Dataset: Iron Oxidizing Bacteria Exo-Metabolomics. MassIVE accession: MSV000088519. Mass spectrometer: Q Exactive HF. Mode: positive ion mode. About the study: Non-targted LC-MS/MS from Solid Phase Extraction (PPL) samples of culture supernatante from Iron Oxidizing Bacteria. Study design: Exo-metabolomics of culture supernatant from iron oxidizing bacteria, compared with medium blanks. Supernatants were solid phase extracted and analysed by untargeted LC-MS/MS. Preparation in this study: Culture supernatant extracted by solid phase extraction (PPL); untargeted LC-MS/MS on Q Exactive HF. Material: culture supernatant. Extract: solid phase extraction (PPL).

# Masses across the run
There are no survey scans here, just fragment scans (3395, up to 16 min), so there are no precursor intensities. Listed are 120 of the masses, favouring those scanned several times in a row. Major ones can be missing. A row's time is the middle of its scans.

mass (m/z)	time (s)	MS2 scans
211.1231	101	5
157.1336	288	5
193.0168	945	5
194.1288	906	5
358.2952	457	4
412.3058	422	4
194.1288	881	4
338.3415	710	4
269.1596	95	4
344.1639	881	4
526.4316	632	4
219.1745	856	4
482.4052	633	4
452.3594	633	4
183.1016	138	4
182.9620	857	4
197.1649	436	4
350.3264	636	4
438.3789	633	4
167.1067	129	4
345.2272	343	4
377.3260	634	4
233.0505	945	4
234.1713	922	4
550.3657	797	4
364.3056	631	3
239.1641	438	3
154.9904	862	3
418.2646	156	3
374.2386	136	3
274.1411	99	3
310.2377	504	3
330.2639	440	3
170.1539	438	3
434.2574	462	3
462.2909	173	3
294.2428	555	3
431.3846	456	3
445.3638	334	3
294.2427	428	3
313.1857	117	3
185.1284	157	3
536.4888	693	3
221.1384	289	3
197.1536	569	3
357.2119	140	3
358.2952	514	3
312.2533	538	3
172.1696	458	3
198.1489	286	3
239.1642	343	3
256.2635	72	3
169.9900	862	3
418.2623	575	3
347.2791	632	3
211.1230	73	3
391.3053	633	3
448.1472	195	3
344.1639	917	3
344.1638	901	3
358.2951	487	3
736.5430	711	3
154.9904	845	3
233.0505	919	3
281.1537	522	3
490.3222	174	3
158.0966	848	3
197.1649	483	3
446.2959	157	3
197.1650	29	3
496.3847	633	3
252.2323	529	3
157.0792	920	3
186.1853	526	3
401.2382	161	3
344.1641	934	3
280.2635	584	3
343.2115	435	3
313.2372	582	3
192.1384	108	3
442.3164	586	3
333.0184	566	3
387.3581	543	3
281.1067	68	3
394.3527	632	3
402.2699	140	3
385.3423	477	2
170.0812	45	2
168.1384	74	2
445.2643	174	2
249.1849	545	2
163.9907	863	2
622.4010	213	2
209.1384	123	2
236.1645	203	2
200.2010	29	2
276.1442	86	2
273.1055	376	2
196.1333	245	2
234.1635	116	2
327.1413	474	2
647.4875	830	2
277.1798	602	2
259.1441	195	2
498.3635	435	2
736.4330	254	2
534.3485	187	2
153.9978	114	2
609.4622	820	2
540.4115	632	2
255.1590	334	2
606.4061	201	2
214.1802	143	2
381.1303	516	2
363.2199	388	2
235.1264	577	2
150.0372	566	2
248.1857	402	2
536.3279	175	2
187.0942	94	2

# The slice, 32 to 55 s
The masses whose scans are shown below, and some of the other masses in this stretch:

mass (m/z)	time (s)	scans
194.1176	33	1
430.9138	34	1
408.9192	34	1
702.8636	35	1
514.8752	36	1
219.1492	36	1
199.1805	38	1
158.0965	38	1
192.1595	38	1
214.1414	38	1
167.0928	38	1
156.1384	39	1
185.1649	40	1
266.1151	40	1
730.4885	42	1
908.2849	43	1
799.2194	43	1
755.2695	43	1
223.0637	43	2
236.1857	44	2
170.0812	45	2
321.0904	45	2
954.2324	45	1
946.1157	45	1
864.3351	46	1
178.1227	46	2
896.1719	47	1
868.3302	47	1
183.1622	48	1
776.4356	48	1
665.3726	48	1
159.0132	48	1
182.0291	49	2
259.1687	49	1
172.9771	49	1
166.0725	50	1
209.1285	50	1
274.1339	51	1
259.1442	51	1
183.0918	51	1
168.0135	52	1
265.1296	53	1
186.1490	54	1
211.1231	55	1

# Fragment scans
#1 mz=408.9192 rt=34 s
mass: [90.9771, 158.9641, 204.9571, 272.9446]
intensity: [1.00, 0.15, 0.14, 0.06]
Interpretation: Reads as inorganic or metal-containing ion. Confidence 0.80.

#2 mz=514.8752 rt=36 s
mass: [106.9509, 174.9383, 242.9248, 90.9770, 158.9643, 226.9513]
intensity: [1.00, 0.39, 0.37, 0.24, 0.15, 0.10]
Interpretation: Reads as inorganic or metal-containing ion. Confidence 0.80.

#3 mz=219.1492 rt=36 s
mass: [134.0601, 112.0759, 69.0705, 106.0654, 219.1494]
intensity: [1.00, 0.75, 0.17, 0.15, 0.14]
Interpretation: Ion C13H19N2O+, likely [M+H]+ of C13H18N2O; structure open. Confidence 0.96.
Candidates for C13H18N2O [M+H]+, with the chance of each: N-methyl-N-phenylpiperidine-1-carboxamide, CN(C(=O)N1CCCCC1)c1ccccc1 (17%); other (83%)
Peaks: 69.0705 C5H9+; 106.0654 C7H8N+; 112.0759 C6H10NO+; 134.0601 C8H8NO+ (C5H11N lost); 219.1494 C13H19N2O+ (precursor)

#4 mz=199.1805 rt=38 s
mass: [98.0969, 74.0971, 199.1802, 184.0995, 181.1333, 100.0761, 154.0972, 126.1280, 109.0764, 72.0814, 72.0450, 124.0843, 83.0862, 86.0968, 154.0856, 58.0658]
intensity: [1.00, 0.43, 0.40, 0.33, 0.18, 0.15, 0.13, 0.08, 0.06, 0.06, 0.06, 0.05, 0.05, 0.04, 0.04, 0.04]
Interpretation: Ion C11H23N2O+, likely [M+H]+ of C11H22N2O; structure open. Confidence 0.86.
Peaks: 58.0658 C3H8N+; 72.0450 C3H6NO+; 72.0814 C4H10N+; 74.0971 C4H12N+; 83.0862 C6H11+; 86.0968 C5H12N+; 98.0969 C6H12N+; 100.0761 C5H10NO+ (C6H13N lost); 109.0764 C6H9N2+; 126.1280 C8H16N+ (C3H7NO lost); 199.1802 C11H23N2O+ (precursor)

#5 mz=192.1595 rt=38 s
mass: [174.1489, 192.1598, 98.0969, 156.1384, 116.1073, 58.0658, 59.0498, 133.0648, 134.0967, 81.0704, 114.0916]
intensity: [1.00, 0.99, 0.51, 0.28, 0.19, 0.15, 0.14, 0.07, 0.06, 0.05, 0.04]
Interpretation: [M+H]+, C9H21NO3, C(C(C)O)N(CC(C)O)CC(C)O, Triisopropanolamine [level 2].
Peaks: 59.0498 C3H7O+; 81.0704 C6H9+; 98.0969 C6H12N+; 114.0916 C6H12NO+; 116.1073 C6H14NO+ (C3H8O2 lost); 156.1384 C9H18NO+ (2 H2O lost); 174.1489 C9H20NO2+ (H2O lost); 192.1598 C9H22NO3+ (precursor)

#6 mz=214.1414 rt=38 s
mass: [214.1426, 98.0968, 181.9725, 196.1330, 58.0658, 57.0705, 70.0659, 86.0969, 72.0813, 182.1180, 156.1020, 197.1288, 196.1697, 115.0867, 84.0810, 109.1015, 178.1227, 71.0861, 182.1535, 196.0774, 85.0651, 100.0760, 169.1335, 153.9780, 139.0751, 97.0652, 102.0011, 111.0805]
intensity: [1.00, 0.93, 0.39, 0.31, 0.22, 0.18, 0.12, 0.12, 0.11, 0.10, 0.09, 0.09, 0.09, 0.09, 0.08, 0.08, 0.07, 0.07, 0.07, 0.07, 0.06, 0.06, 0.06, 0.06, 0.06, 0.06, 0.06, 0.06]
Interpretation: Comes out with scan 5, and together they fit one molecule, C9H21NO3, as [M+H]+ there and [M+Na]+ here. [M+Na]+ of C9H21NO3, probably Triisopropanolamine, CC(O)CN(CC(C)O)CC(C)O. Confidence 0.82. Likely class: Organonitrogen compounds. Another ion of the same compound would help confirm this.
Peaks: 57.0705 C4H9+; 58.0658 C3H8N+; 70.0659 C4H8N+; 71.0861 C5H11+; 72.0813 C4H10N+; 84.0810 C5H10N+; 85.0651 C5H9O+; 86.0969 C5H12N+; 97.0652 C6H9O+; 98.0968 C6H12N+; 100.0760 C5H10NO+; 109.1015 C8H13+; 111.0805 C7H11O+; 214.1426 C9H21NNaO3+ (precursor)

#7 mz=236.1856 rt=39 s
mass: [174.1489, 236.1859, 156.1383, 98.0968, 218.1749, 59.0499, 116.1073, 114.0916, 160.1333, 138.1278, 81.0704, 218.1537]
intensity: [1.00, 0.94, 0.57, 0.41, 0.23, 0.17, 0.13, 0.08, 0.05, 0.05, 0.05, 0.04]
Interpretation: Ion C11H26NO4+, likely [M+H]+ of C11H25NO4; structure open. Confidence 0.98.
Candidates for C11H25NO4 [M+H]+, with the chance of each: CC(O)CN(CC(C)O)CC(C)OCCO (38%); other (62%)
Peaks: 59.0499 C3H7O+; 81.0704 C6H9+; 98.0968 C6H12N+; 114.0916 C6H12NO+; 116.1073 C6H14NO+; 138.1278 C9H16N+; 156.1383 C9H18NO+; 160.1333 C8H18NO2+ (C3H8O2 lost); 174.1489 C9H20NO2+ (C2H6O2 lost); 218.1749 C11H24NO3+ (H2O lost); 236.1859 C11H26NO4+ (precursor)

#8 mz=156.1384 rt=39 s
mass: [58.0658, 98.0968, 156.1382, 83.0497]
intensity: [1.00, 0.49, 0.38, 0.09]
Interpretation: Comes out with scan 5, and the two masses fit one molecule, C9H21NO3, as [M+H]+ there and [M+H-2H2O]+ here. The ion is then C9H18NO+.
Peaks: 58.0658 C3H8N+ (C6H10O lost); 83.0497 C5H7O+ (C4H11N lost); 98.0968 C6H12N+ (C3H6O lost); 156.1382 C9H18NO+ (precursor)

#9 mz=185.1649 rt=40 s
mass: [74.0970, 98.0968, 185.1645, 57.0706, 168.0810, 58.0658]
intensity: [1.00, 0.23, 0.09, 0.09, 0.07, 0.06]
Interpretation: The ion is C10H21N2O+. Confidence 0.97.
Peaks: 57.0706 C4H9+; 58.0658 C3H8N+; 74.0970 C4H12N+; 98.0968 C6H12N+ (C4H9NO lost); 185.1645 C10H21N2O+ (precursor)

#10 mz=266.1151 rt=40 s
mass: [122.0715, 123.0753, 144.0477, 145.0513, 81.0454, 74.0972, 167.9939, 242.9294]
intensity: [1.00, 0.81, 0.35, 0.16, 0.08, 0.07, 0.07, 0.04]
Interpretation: [M]+ of C12H17N4OS; best candidate, uncertain: Thiamine, Cc1ncc(C[n+]2csc(CCO)c2C)c(N)n1. What was isolated is the M+1 isotope of that ion. Confidence 0.61.

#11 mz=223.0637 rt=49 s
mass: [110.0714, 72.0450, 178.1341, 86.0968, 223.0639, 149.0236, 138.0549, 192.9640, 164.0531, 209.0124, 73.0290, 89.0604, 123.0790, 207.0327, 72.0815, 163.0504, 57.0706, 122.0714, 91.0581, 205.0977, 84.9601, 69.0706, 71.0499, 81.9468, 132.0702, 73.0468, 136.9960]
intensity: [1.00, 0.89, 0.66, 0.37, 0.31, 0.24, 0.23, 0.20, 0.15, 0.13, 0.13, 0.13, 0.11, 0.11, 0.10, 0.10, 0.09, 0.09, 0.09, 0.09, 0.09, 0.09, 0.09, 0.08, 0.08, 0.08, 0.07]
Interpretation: Fragments with one fitting formula: 122.0714 C6H8N3+, 110.0714 C5H8N3+, 89.0604 C4H9O2+, 73.0290 C3H5O2+. Often a marker: 110.0714 (histidine immonium); isomers are possible.

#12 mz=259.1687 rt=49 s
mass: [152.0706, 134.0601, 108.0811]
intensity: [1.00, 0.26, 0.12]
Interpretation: Fragments with one fitting formula: 108.0811 C7H10N+.

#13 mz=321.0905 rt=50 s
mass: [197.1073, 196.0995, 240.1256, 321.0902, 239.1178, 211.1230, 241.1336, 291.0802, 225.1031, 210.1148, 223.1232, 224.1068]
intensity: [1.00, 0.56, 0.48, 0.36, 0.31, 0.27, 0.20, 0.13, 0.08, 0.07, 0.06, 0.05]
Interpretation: Precursor loses CH2O to 291.0802, SO3 to 241.1336.

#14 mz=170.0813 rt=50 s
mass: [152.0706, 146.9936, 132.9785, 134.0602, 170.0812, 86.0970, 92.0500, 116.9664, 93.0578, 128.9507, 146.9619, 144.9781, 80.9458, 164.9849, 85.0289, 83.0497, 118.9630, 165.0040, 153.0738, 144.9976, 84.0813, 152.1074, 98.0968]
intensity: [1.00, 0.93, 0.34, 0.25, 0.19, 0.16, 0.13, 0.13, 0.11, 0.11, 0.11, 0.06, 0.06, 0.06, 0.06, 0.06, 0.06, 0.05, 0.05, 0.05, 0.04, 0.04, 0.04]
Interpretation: Ion C8H12NO3+, likely [M+H]+ of C8H11NO3; structure open. Confidence 0.90.
Candidates for C8H11NO3 [M+H]+, with the chance of each: pyridoxine, Cc1ncc(CO)c(CO)c1O (24%); 2,5-bis(hydroxymethyl)-4-methylpyridin-3-ol, Cc1c(CO)cnc(CO)c1O (4%); other (72%)
Peaks: 83.0497 C5H7O+ (C3H5NO2 lost); 84.0813 C5H10N+ (C3H2O3 lost); 85.0289 C4H5O2+ (C4H7NO lost); 86.0970 C5H12N+ (C3O3 lost); 92.0500 C6H6N+ (C2H6O3 lost); 93.0578 C6H7N+•; 98.0968 C6H12N+ (C2O3 lost); 134.0602 C8H8NO+ (2 H2O lost); 152.0706 C8H10NO2+ (H2O lost); 170.0812 C8H12NO3+ (precursor)

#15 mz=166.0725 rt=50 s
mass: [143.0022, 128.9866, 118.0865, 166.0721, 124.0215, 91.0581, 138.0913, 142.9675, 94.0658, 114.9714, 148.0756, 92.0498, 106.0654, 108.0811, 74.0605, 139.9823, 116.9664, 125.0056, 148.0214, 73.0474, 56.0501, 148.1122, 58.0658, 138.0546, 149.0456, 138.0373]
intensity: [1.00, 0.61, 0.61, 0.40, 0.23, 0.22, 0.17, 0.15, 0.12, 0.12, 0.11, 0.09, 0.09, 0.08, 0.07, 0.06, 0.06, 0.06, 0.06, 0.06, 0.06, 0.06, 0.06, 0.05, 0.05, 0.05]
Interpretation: Ion formula probably C6H8N5O+. The call may need more than this one scan.

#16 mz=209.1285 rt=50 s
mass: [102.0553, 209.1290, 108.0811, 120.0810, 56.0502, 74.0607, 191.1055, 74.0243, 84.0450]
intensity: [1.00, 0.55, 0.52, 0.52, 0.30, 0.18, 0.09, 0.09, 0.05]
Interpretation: The ion is C11H17N2O2+. Confidence 0.99.
Peaks: 56.0502 C3H6N+; 74.0243 C2H4NO2+; 74.0607 C3H8NO+; 84.0450 C4H6NO+; 102.0553 C4H8NO2+; 108.0811 C7H10N+; 120.0810 C8H10N+ (C3H7NO2 lost); 209.1290 C11H17N2O2+ (precursor)

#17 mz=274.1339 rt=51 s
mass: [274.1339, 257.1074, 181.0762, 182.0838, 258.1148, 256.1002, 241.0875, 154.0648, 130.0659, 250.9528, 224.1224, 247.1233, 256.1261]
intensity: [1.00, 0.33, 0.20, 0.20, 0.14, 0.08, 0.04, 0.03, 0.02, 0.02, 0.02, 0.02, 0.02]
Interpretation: Ion C18H16N3+, likely [M+H]+ of C18H15N3; structure open. Confidence 0.99.
Candidates for C18H15N3 [M+H]+, with the chance of each: 9-(4-aminophenyl)carbazol-3-amine, Nc1ccc(-n2c3ccccc3c3cc(N)ccc32)cc1 (34%); other (66%)
Peaks: 130.0659 C9H8N+; 154.0648 C11H8N+; 181.0762 C12H9N2+ (C6H7N lost); 182.0838 C12H10N2+•; 247.1233 C17H15N2+ (HCN lost); 256.1002 C18H12N2+•; 257.1074 C18H13N2+ (NH3 lost); 274.1339 C18H16N3+ (precursor)

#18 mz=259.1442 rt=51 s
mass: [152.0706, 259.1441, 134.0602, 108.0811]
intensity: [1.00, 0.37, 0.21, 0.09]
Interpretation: Ion C15H19N2O2+, likely [M+H]+ of C15H18N2O2; structure open. Confidence 0.98.
Peaks: 108.0811 C7H10N+; 134.0602 C8H8NO+; 152.0706 C8H10NO2+; 259.1441 C15H19N2O2+ (precursor)

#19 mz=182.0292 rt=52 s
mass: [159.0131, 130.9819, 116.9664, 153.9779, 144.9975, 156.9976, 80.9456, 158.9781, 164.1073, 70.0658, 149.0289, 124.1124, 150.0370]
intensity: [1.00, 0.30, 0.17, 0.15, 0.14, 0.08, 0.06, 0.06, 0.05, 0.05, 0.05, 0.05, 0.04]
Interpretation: Unassigned.

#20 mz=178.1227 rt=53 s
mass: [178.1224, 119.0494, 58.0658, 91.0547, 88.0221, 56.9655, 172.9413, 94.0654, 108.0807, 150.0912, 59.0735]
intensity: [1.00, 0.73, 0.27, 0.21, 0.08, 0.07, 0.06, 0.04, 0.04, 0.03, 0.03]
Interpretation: The ion is C11H16NO+. Confidence 1.00.
Candidates for C11H16NO [M]+, with the chance of each: (3-formylphenyl)methyl-trimethylazanium, C[N+](C)(C)Cc1cccc(C=O)c1 (34%); (2-formylphenyl)methyl-trimethylazanium, C[N+](C)(C)Cc1ccccc1C=O (27%); trimethyl(phenacyl)azanium, C[N+](C)(C)CC(=O)c1ccccc1 (16%); (4-formylphenyl)methyl-trimethylazanium, C[N+](C)(C)Cc1ccc(C=O)cc1 (4%); other (19%)
Peaks: 58.0658 C3H8N+; 91.0547 C7H7+ (C4H9NO lost); 94.0654 C6H8N+ (C5H8O lost); 108.0807 C7H10N+ (C4H6O lost); 119.0494 C8H7O+ (C3H9N lost); 150.0912 C9H12NO+ (C2H4 lost); 178.1224 C11H16NO+ (precursor)

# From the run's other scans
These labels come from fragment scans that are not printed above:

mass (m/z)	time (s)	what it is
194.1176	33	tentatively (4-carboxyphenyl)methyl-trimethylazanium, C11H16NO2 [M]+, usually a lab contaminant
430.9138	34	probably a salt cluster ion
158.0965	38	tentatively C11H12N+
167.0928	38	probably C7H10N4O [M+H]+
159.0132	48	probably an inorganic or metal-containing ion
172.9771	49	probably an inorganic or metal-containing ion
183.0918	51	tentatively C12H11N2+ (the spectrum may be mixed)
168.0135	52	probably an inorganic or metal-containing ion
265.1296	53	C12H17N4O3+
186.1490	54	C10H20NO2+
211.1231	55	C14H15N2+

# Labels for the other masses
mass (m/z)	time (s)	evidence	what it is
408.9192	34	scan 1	probably an inorganic or metal-containing ion
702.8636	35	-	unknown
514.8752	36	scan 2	probably an inorganic or metal-containing ion
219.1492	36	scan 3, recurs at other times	probably C13H18N2O [M+H]+ (perhaps background, or a peak's tail)
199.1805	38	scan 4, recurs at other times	probably C11H22N2O [M+H]+ (perhaps background, or a peak's tail)
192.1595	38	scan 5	putatively Triisopropanolamine, C9H21NO3 [M+H]+, usually a lab contaminant
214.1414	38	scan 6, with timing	probably [M+Na]+ of the molecule that gives 192.1595 (putatively Triisopropanolamine), usually a lab contaminant
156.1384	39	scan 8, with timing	probably [M+H-2H2O]+ of the molecule that gives 192.1595 (putatively Triisopropanolamine), usually a lab contaminant
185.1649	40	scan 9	C10H21N2O+
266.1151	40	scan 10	perhaps an isotope peak of C12H17N4OS+
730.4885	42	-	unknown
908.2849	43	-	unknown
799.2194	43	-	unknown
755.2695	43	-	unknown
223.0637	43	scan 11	unknown
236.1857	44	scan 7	probably C11H25NO4 [M+H]+
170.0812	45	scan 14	probably C8H11NO3 [M+H]+
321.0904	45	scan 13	unknown
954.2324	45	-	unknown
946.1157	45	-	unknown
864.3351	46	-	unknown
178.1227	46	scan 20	C11H16NO+
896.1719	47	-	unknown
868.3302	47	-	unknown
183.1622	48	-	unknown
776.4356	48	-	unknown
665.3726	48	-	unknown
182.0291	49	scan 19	unknown
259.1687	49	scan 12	unknown
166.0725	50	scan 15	tentatively C6H8N5O+
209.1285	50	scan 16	C11H17N2O2+
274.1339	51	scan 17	probably C18H15N3 [M+H]+
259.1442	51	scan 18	probably C15H18N2O2 [M+H]+

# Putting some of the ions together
- At 38 s, 3 masses probably come from one molecule, putatively Triisopropanolamine (C9H21NO3), usually a lab contaminant: 192.1595 [M+H]+, 214.1414 [M+Na]+ and 156.1384 [M+H-2H2O]+.